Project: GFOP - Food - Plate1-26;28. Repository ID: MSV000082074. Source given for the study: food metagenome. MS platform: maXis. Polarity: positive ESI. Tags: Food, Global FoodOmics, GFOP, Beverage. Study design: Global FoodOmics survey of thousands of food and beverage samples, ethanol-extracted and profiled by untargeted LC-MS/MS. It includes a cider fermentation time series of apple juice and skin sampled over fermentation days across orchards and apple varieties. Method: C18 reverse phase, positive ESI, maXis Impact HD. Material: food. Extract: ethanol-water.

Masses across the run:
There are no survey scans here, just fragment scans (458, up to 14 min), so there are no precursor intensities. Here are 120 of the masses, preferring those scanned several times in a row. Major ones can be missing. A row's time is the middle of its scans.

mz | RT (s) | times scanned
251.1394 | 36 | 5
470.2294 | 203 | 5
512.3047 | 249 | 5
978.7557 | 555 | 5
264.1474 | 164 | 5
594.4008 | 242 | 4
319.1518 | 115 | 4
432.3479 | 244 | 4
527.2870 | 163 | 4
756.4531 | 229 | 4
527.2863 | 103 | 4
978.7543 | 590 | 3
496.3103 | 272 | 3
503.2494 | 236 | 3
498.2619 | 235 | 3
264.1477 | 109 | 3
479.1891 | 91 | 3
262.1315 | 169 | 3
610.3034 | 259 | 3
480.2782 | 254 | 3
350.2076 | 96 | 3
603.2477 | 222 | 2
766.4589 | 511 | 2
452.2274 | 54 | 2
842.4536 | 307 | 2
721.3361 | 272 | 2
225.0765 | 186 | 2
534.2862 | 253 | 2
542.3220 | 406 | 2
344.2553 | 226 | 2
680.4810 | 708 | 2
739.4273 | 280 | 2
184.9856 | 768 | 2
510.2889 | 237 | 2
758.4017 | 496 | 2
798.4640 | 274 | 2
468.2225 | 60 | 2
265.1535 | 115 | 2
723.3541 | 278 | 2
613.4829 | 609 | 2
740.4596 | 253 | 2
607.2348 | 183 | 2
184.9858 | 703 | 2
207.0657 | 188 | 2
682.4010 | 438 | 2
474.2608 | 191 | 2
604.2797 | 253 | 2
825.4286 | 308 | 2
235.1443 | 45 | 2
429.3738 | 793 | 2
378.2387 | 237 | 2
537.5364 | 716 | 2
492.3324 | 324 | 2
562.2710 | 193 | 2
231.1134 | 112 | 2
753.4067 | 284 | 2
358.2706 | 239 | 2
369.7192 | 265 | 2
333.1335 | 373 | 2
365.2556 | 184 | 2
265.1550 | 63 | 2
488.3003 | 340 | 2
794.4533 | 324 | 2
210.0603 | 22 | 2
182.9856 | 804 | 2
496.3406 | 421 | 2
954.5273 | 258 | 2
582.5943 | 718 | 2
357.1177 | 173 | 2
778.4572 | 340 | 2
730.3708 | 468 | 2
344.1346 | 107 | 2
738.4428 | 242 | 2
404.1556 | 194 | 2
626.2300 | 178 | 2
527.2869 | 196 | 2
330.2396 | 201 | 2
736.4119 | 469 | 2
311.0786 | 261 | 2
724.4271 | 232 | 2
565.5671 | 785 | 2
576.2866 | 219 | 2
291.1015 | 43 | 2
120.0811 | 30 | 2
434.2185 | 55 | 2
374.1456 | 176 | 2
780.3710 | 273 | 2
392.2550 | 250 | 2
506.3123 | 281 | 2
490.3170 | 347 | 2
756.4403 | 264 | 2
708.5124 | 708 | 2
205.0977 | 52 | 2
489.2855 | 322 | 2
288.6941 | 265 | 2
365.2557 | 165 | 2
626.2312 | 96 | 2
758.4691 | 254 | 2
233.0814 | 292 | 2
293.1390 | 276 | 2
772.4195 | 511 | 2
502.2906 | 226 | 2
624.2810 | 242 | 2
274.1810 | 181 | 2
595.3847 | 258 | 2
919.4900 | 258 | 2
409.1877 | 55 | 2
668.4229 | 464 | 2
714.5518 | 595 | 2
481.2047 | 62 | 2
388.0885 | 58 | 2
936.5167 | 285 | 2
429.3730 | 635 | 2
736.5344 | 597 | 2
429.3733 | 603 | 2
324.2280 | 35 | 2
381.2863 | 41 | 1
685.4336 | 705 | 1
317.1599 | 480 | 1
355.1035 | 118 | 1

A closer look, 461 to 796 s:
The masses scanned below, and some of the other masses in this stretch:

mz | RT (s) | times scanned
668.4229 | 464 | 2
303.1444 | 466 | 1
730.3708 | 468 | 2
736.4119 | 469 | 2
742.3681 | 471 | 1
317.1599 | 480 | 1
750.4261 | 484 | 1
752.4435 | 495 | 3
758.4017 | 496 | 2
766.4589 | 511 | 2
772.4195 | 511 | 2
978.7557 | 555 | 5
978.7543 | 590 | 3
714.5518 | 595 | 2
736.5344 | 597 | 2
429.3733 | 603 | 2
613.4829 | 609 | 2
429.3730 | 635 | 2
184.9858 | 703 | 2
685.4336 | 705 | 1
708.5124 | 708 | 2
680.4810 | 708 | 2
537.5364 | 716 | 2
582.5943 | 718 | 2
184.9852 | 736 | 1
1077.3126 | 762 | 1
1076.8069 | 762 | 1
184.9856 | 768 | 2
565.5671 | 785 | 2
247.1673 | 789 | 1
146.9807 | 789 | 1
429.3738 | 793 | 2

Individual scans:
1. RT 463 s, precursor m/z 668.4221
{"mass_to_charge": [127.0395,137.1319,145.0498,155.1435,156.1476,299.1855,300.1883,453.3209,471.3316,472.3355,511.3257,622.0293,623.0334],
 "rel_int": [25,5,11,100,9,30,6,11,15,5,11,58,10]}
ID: Ion C32H62NO13+, likely [M+NH4]+ of C32H58O13; structure open. Class: Saccharolipids.
Fragment ions: m/z 127.0395 C6H7O3+; m/z 145.0498 C6H9O4+; m/z 155.1435 C10H19O+; m/z 299.1855 C16H27O5+; m/z 471.3316 C26H47O7+
Chance of each structure for C32H58O13 [M+NH4]+: CCCCCCCCCC(=O)OC1C(OC2(CO)OC(CO)C(O)C2O)OC(CO)C(O)C1OC(=O)CCCCCCCCC (in silico), p=8%; CCCCCCCCCC(=O)OCC1(OC2OC(CO)C(O)C(O)C2O)OC(CO)C(O)C1OC(=O)CCCCCCCCC, p=4%; other, p=88%

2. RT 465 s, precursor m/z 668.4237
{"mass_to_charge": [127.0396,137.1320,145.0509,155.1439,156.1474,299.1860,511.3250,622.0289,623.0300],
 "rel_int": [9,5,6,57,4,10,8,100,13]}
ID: Ion C32H62NO13+, likely [M+NH4]+ of C32H58O13; structure open. Much of the strong signal is not assigned to this ion.

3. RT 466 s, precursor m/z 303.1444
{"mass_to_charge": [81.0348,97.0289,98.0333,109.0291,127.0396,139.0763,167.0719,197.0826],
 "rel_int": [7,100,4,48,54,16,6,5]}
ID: Tentative composition C14H23O7+.
Fragment ions: m/z 97.0289 C5H5O2+; m/z 109.0291 C6H5O2+; m/z 127.0396 C6H7O3+; m/z 139.0763 C8H11O2+; m/z 167.0719 C9H11O3+; m/z 197.0826 C10H13O4+

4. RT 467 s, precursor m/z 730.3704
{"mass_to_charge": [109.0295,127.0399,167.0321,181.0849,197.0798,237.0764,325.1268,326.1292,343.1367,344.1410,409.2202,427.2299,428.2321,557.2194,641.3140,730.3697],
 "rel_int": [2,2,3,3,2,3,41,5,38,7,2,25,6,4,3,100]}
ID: Small ions: 127.0399 C6H7O3+, 109.0295 C6H5O2+.

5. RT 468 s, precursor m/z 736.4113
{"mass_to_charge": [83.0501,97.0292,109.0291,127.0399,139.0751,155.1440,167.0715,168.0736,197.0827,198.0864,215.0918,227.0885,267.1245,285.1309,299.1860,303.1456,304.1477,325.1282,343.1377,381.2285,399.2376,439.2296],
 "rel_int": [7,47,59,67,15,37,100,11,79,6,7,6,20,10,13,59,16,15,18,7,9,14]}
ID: Tentative composition C33H63NNaO15+. Another ion of the same compound would help confirm this.
Fragment ions: m/z 83.0501 C5H7O+; m/z 97.0292 C5H5O2+; m/z 109.0291 C6H5O2+; m/z 127.0399 C6H7O3+; m/z 139.0751 C8H11O2+; m/z 155.1440 C10H19O+; m/z 167.0715 C9H11O3+; m/z 215.0918 C10H15O5+; m/z 267.1245 C14H19O5+; m/z 285.1309 C12H22NaO6+; m/z 299.1860 C16H27O5+; m/z 303.1456 C14H23O7+; m/z 343.1377 C14H24NaO8+; m/z 381.2285 C21H33O6+; m/z 439.2296 C21H36NaO8+

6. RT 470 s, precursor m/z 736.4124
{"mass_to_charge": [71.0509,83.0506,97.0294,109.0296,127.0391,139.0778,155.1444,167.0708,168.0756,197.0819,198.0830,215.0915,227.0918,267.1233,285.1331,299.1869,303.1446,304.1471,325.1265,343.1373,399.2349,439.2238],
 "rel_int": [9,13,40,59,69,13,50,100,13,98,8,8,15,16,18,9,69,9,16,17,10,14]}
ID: Small ions: 155.1444 C10H19O+, 109.0296 C6H5O2+, 97.0294 C5H5O2+.

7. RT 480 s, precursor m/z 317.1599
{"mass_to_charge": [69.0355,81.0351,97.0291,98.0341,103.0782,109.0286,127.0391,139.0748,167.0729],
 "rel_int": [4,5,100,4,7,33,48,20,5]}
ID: Tentative composition C15H25O7+.
Fragment ions: m/z 97.0291 C5H5O2+; m/z 109.0286 C6H5O2+; m/z 127.0391 C6H7O3+

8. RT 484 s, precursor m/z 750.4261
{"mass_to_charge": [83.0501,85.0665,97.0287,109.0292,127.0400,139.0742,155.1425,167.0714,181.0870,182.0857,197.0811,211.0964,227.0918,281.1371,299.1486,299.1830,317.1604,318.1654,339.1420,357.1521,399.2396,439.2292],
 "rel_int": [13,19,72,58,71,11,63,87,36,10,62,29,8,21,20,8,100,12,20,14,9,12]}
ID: Small ions: 127.0400 C6H7O3+, 109.0292 C6H5O2+, 83.0501 C5H7O+.

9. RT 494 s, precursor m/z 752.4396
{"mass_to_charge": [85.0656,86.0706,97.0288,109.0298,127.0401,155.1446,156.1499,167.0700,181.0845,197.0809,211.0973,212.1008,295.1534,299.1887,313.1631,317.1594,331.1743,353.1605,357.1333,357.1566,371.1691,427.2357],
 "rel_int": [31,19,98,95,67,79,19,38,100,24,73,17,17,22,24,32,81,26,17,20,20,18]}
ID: Small ions: 127.0401 C6H7O3+, 97.0288 C5H5O2+, 85.0656 C5H9O+.

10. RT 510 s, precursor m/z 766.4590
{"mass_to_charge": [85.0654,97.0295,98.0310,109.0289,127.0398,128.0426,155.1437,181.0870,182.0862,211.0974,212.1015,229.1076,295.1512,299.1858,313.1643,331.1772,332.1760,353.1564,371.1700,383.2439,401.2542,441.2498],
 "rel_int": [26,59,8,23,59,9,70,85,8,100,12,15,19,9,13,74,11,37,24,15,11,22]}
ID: Small ions: 155.1437 C10H19O+, 127.0398 C6H7O3+, 109.0289 C6H5O2+, 97.0295 C5H5O2+, 85.0654 C5H9O+.

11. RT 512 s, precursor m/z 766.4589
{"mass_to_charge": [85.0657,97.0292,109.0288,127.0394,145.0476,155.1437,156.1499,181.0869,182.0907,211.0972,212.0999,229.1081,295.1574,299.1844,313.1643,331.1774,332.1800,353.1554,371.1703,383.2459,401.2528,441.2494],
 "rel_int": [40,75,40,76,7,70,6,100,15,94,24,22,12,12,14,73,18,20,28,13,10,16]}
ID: Small ions: 155.1437 C10H19O+, 127.0394 C6H7O3+, 97.0292 C5H5O2+, 85.0657 C5H9O+.

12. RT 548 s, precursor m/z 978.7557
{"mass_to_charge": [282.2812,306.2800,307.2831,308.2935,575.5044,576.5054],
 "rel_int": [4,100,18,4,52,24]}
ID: Ion C57H105NO9P+, likely [M+H]+ of C57H104NO9P; structure open.
Fragment ions: m/z 282.2812 C18H36NO+; m/z 306.2800 C20H36NO+; m/z 575.5044 C37H67O4+
Chance of each structure for C57H104NO9P [M+H]+: CCCCCC=CCC=CCCCCCCCC(=O)NCCOP(=O)(O)OCC(COC(=O)CCCCCCCCCCCCCCC)OC(=O)CCCCCCCC=CCC=CCCCCC, p=45%; CCCCCC=CCC=CCCCCCCCC(=O)NCCOP(=O)(O)OCC(COC(=O)CCCCCCCC=CCC=CCCCCC)OC(=O)CCCCCCCCCCCCCCC, p=25%; other, p=30%

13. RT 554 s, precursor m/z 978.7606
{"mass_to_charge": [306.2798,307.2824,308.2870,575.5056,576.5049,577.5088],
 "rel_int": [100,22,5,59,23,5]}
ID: Ion C57H105NO9P+, likely [M+H]+ of C57H104NO9P; structure open.
Fragment ions: m/z 306.2798 C20H36NO+; m/z 575.5056 C37H67O4+
Chance of each structure for C57H104NO9P [M+H]+: CCCCCC=CCC=CCCCCCCCC(=O)NCCOP(=O)(O)OCC(COC(=O)CCCCCCCCCCCCCCC)OC(=O)CCCCCCCC=CCC=CCCCCC, p=45%; CCCCCC=CCC=CCCCCCCCC(=O)NCCOP(=O)(O)OCC(COC(=O)CCCCCCCC=CCC=CCCCCC)OC(=O)CCCCCCCCCCCCCCC, p=25%; other, p=30%

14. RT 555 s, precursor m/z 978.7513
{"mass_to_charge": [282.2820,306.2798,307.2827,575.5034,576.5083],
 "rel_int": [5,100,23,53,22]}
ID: Ion C57H105NO9P+, likely [M+H]+ of C57H104NO9P; structure open.
Fragment ions: m/z 306.2798 C20H36NO+; m/z 575.5034 C37H67O4+
Chance of each structure for C57H104NO9P [M+H]+: CCCCCC=CCC=CCCCCCCCC(=O)NCCOP(=O)(O)OCC(COC(=O)CCCCCCCCCCCCCCC)OC(=O)CCCCCCCC=CCC=CCCCCC, p=45%; CCCCCC=CCC=CCCCCCCCC(=O)NCCOP(=O)(O)OCC(COC(=O)CCCCCCCC=CCC=CCCCCC)OC(=O)CCCCCCCCCCCCCCC, p=25%; other, p=30%

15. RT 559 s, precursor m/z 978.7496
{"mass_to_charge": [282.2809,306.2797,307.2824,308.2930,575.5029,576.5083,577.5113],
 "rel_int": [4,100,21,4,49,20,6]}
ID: Ion C57H105NO9P+, likely [M+H]+ of C57H104NO9P; structure open.
Fragment ions: m/z 282.2809 C18H36NO+; m/z 306.2797 C20H36NO+; m/z 575.5029 C37H67O4+
Chance of each structure for C57H104NO9P [M+H]+: CCCCCC=CCC=CCCCCCCCC(=O)NCCOP(=O)(O)OCC(COC(=O)CCCCCCCCCCCCCCC)OC(=O)CCCCCCCC=CCC=CCCCCC, p=45%; CCCCCC=CCC=CCCCCCCCC(=O)NCCOP(=O)(O)OCC(COC(=O)CCCCCCCC=CCC=CCCCCC)OC(=O)CCCCCCCCCCCCCCC, p=25%; other, p=30%

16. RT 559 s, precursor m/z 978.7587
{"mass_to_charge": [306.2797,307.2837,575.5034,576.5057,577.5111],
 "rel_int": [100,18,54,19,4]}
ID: Ion C57H105NO9P+, likely [M+H]+ of C57H104NO9P; structure open.
Fragment ions: m/z 306.2797 C20H36NO+; m/z 575.5034 C37H67O4+
Chance of each structure for C57H104NO9P [M+H]+: CCCCCC=CCC=CCCCCCCCC(=O)NCCOP(=O)(O)OCC(COC(=O)CCCCCCCCCCCCCCC)OC(=O)CCCCCCCC=CCC=CCCCCC, p=45%; CCCCCC=CCC=CCCCCCCCC(=O)NCCOP(=O)(O)OCC(COC(=O)CCCCCCCC=CCC=CCCCCC)OC(=O)CCCCCCCCCCCCCCC, p=25%; other, p=30%

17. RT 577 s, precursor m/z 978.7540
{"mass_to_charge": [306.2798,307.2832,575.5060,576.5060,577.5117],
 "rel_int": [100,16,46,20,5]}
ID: Ion C57H105NO9P+, likely [M+H]+ of C57H104NO9P; structure open.
Fragment ions: m/z 306.2798 C20H36NO+; m/z 575.5060 C37H67O4+
Chance of each structure for C57H104NO9P [M+H]+: CCCCCC=CCC=CCCCCCCCC(=O)NCCOP(=O)(O)OCC(COC(=O)CCCCCCCCCCCCCCC)OC(=O)CCCCCCCC=CCC=CCCCCC, p=45%; CCCCCC=CCC=CCCCCCCCC(=O)NCCOP(=O)(O)OCC(COC(=O)CCCCCCCC=CCC=CCCCCC)OC(=O)CCCCCCCCCCCCCCC, p=25%; other, p=30%

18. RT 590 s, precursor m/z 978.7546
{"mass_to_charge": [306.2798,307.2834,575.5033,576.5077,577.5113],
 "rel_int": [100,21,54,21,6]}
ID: Ion C57H105NO9P+, likely [M+H]+ of C57H104NO9P; structure open.
Fragment ions: m/z 306.2798 C20H36NO+; m/z 575.5033 C37H67O4+
Chance of each structure for C57H104NO9P [M+H]+: CCCCCC=CCC=CCCCCCCCC(=O)NCCOP(=O)(O)OCC(COC(=O)CCCCCCCCCCCCCCC)OC(=O)CCCCCCCC=CCC=CCCCCC, p=45%; CCCCCC=CCC=CCCCCCCCC(=O)NCCOP(=O)(O)OCC(COC(=O)CCCCCCCC=CCC=CCCCCC)OC(=O)CCCCCCCCCCCCCCC, p=25%; other, p=30%

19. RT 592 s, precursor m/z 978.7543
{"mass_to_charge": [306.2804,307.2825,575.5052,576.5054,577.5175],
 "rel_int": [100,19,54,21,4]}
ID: Ion C57H105NO9P+, likely [M+H]+ of C57H104NO9P; structure open.
Fragment ions: m/z 306.2804 C20H36NO+; m/z 575.5052 C37H67O4+
Chance of each structure for C57H104NO9P [M+H]+: CCCCCC=CCC=CCCCCCCCC(=O)NCCOP(=O)(O)OCC(COC(=O)CCCCCCCCCCCCCCC)OC(=O)CCCCCCCC=CCC=CCCCCC, p=45%; CCCCCC=CCC=CCCCCCCCC(=O)NCCOP(=O)(O)OCC(COC(=O)CCCCCCCC=CCC=CCCCCC)OC(=O)CCCCCCCCCCCCCCC, p=25%; other, p=30%

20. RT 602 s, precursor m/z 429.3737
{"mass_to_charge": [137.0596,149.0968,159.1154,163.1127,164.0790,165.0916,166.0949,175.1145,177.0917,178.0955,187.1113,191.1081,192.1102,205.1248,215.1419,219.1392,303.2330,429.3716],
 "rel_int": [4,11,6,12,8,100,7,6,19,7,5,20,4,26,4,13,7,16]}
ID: The ion is C29H49O2+. Class: Prenol lipids.
Fragment ions: m/z 137.0596 C8H9O2+; m/z 149.0968 C10H13O+; m/z 163.1127 C11H15O+; m/z 165.0916 C10H13O2+; m/z 177.0917 C11H13O2+; m/z 191.1081 C12H15O2+; m/z 219.1392 C14H19O2+; m/z 303.2330 C20H31O2+; m/z 429.3716 C29H49O2+ precursor
Chance of each structure for C29H48O2 [M+H]+: Cc1c(C)c2c(c(C)c1O)CCC(C)(C=CCC(C)CCCC(C)CCCC(C)C)O2, p=26%; other, p=74%

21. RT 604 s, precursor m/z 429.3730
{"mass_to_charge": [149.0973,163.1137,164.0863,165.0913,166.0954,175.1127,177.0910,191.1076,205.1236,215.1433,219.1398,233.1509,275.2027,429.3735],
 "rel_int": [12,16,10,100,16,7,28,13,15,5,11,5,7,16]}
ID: The ion is C29H49O2+.
Fragment ions: m/z 149.0973 C10H13O+; m/z 165.0913 C10H13O2+; m/z 175.1127 C12H15O+; m/z 177.0910 C11H13O2+; m/z 191.1076 C12H15O2+; m/z 205.1236 C13H17O2+; m/z 215.1433 C15H19O+; m/z 219.1398 C14H19O2+; m/z 275.2027 C18H27O2+; m/z 429.3735 C29H49O2+ precursor
Chance of each structure for C29H48O2 [M+H]+: Cc1c(C)c2c(c(C)c1O)CCC(C)(C=CCC(C)CCCC(C)CCCC(C)C)O2, p=26%; other, p=74%

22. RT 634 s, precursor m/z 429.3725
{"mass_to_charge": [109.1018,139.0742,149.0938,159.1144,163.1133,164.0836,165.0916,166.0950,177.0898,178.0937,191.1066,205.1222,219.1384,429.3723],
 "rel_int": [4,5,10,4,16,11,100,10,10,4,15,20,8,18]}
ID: The ion is C29H49O2+.
Fragment ions: m/z 109.1018 C8H13+; m/z 163.1133 C11H15O+; m/z 164.0836 C10H12O2+•; m/z 165.0916 C10H13O2+; m/z 191.1066 C12H15O2+; m/z 205.1222 C13H17O2+; m/z 219.1384 C14H19O2+; m/z 429.3723 C29H49O2+ precursor
Chance of each structure for C29H48O2 [M+H]+: Cc1c(C)c2c(c(C)c1O)CCC(C)(C=CCC(C)CCCC(C)CCCC(C)C)O2, p=26%; other, p=74%

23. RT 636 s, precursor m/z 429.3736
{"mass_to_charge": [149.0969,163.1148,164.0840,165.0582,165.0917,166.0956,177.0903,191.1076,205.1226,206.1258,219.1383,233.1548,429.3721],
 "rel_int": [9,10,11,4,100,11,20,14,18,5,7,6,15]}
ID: The ion is C29H49O2+. Class: Prenol lipids.
Fragment ions: m/z 149.0969 C10H13O+; m/z 164.0840 C10H12O2+•; m/z 165.0917 C10H13O2+; m/z 191.1076 C12H15O2+; m/z 205.1226 C13H17O2+; m/z 219.1383 C14H19O2+; m/z 233.1548 C15H21O2+; m/z 429.3721 C29H49O2+ precursor
Chance of each structure for C29H48O2 [M+H]+: Cc1c(C)c2c(c(C)c1O)CCC(C)(C=CCC(C)CCCC(C)CCCC(C)C)O2, p=26%; other, p=74%

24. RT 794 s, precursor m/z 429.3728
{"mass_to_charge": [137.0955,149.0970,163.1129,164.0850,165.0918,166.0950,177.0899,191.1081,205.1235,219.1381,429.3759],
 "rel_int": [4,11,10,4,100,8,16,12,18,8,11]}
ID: The ion is C29H49O2+.
Fragment ions: m/z 149.0970 C10H13O+; m/z 163.1129 C11H15O+; m/z 165.0918 C10H13O2+; m/z 191.1081 C12H15O2+; m/z 205.1235 C13H17O2+; m/z 219.1381 C14H19O2+; m/z 429.3759 C29H49O2+ precursor
Chance of each structure for C29H48O2 [M+H]+: Cc1c(C)c2c(c(C)c1O)CCC(C)(C=CCC(C)CCCC(C)CCCC(C)C)O2, p=26%; other, p=74%

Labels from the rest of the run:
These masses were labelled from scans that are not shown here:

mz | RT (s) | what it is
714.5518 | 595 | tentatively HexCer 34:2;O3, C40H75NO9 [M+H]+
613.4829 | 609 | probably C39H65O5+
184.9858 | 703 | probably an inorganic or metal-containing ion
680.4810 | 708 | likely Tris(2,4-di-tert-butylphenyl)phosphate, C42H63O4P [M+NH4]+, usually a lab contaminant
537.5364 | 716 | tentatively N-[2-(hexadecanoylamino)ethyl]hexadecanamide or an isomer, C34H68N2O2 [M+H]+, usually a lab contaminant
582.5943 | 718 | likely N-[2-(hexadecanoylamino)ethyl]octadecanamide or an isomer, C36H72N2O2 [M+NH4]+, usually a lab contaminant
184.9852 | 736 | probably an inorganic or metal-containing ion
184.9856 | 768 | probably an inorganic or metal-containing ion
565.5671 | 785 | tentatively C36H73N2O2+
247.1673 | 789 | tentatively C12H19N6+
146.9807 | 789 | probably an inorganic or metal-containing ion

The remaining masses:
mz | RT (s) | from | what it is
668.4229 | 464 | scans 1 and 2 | probably C32H58O13 [M+NH4]+
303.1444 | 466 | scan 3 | tentatively C14H23O7+
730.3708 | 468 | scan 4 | unassigned
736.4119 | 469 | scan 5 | tentatively C33H63NNaO15+
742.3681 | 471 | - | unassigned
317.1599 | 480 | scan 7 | tentatively C15H25O7+
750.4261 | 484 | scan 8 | unassigned
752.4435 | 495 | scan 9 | unassigned
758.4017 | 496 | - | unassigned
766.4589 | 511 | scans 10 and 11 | unassigned
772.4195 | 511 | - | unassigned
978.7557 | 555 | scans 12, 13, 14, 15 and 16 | probably C57H104NO9P [M+H]+
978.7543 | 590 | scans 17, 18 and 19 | probably C57H104NO9P [M+H]+
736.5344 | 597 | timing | probably [M+Na]+ of the molecule that gives 714.5518 (tentatively HexCer 34:2;O3)
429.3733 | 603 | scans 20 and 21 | C29H49O2+
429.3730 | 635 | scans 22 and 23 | C29H49O2+
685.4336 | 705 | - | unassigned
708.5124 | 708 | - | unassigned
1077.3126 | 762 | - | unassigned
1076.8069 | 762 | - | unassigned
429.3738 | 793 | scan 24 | C29H49O2+

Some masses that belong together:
- At 595 s, 2 masses probably come from one molecule, tentatively HexCer 34:2;O3 (C40H75NO9): 714.5518 [M+H]+ and 736.5344 [M+Na]+.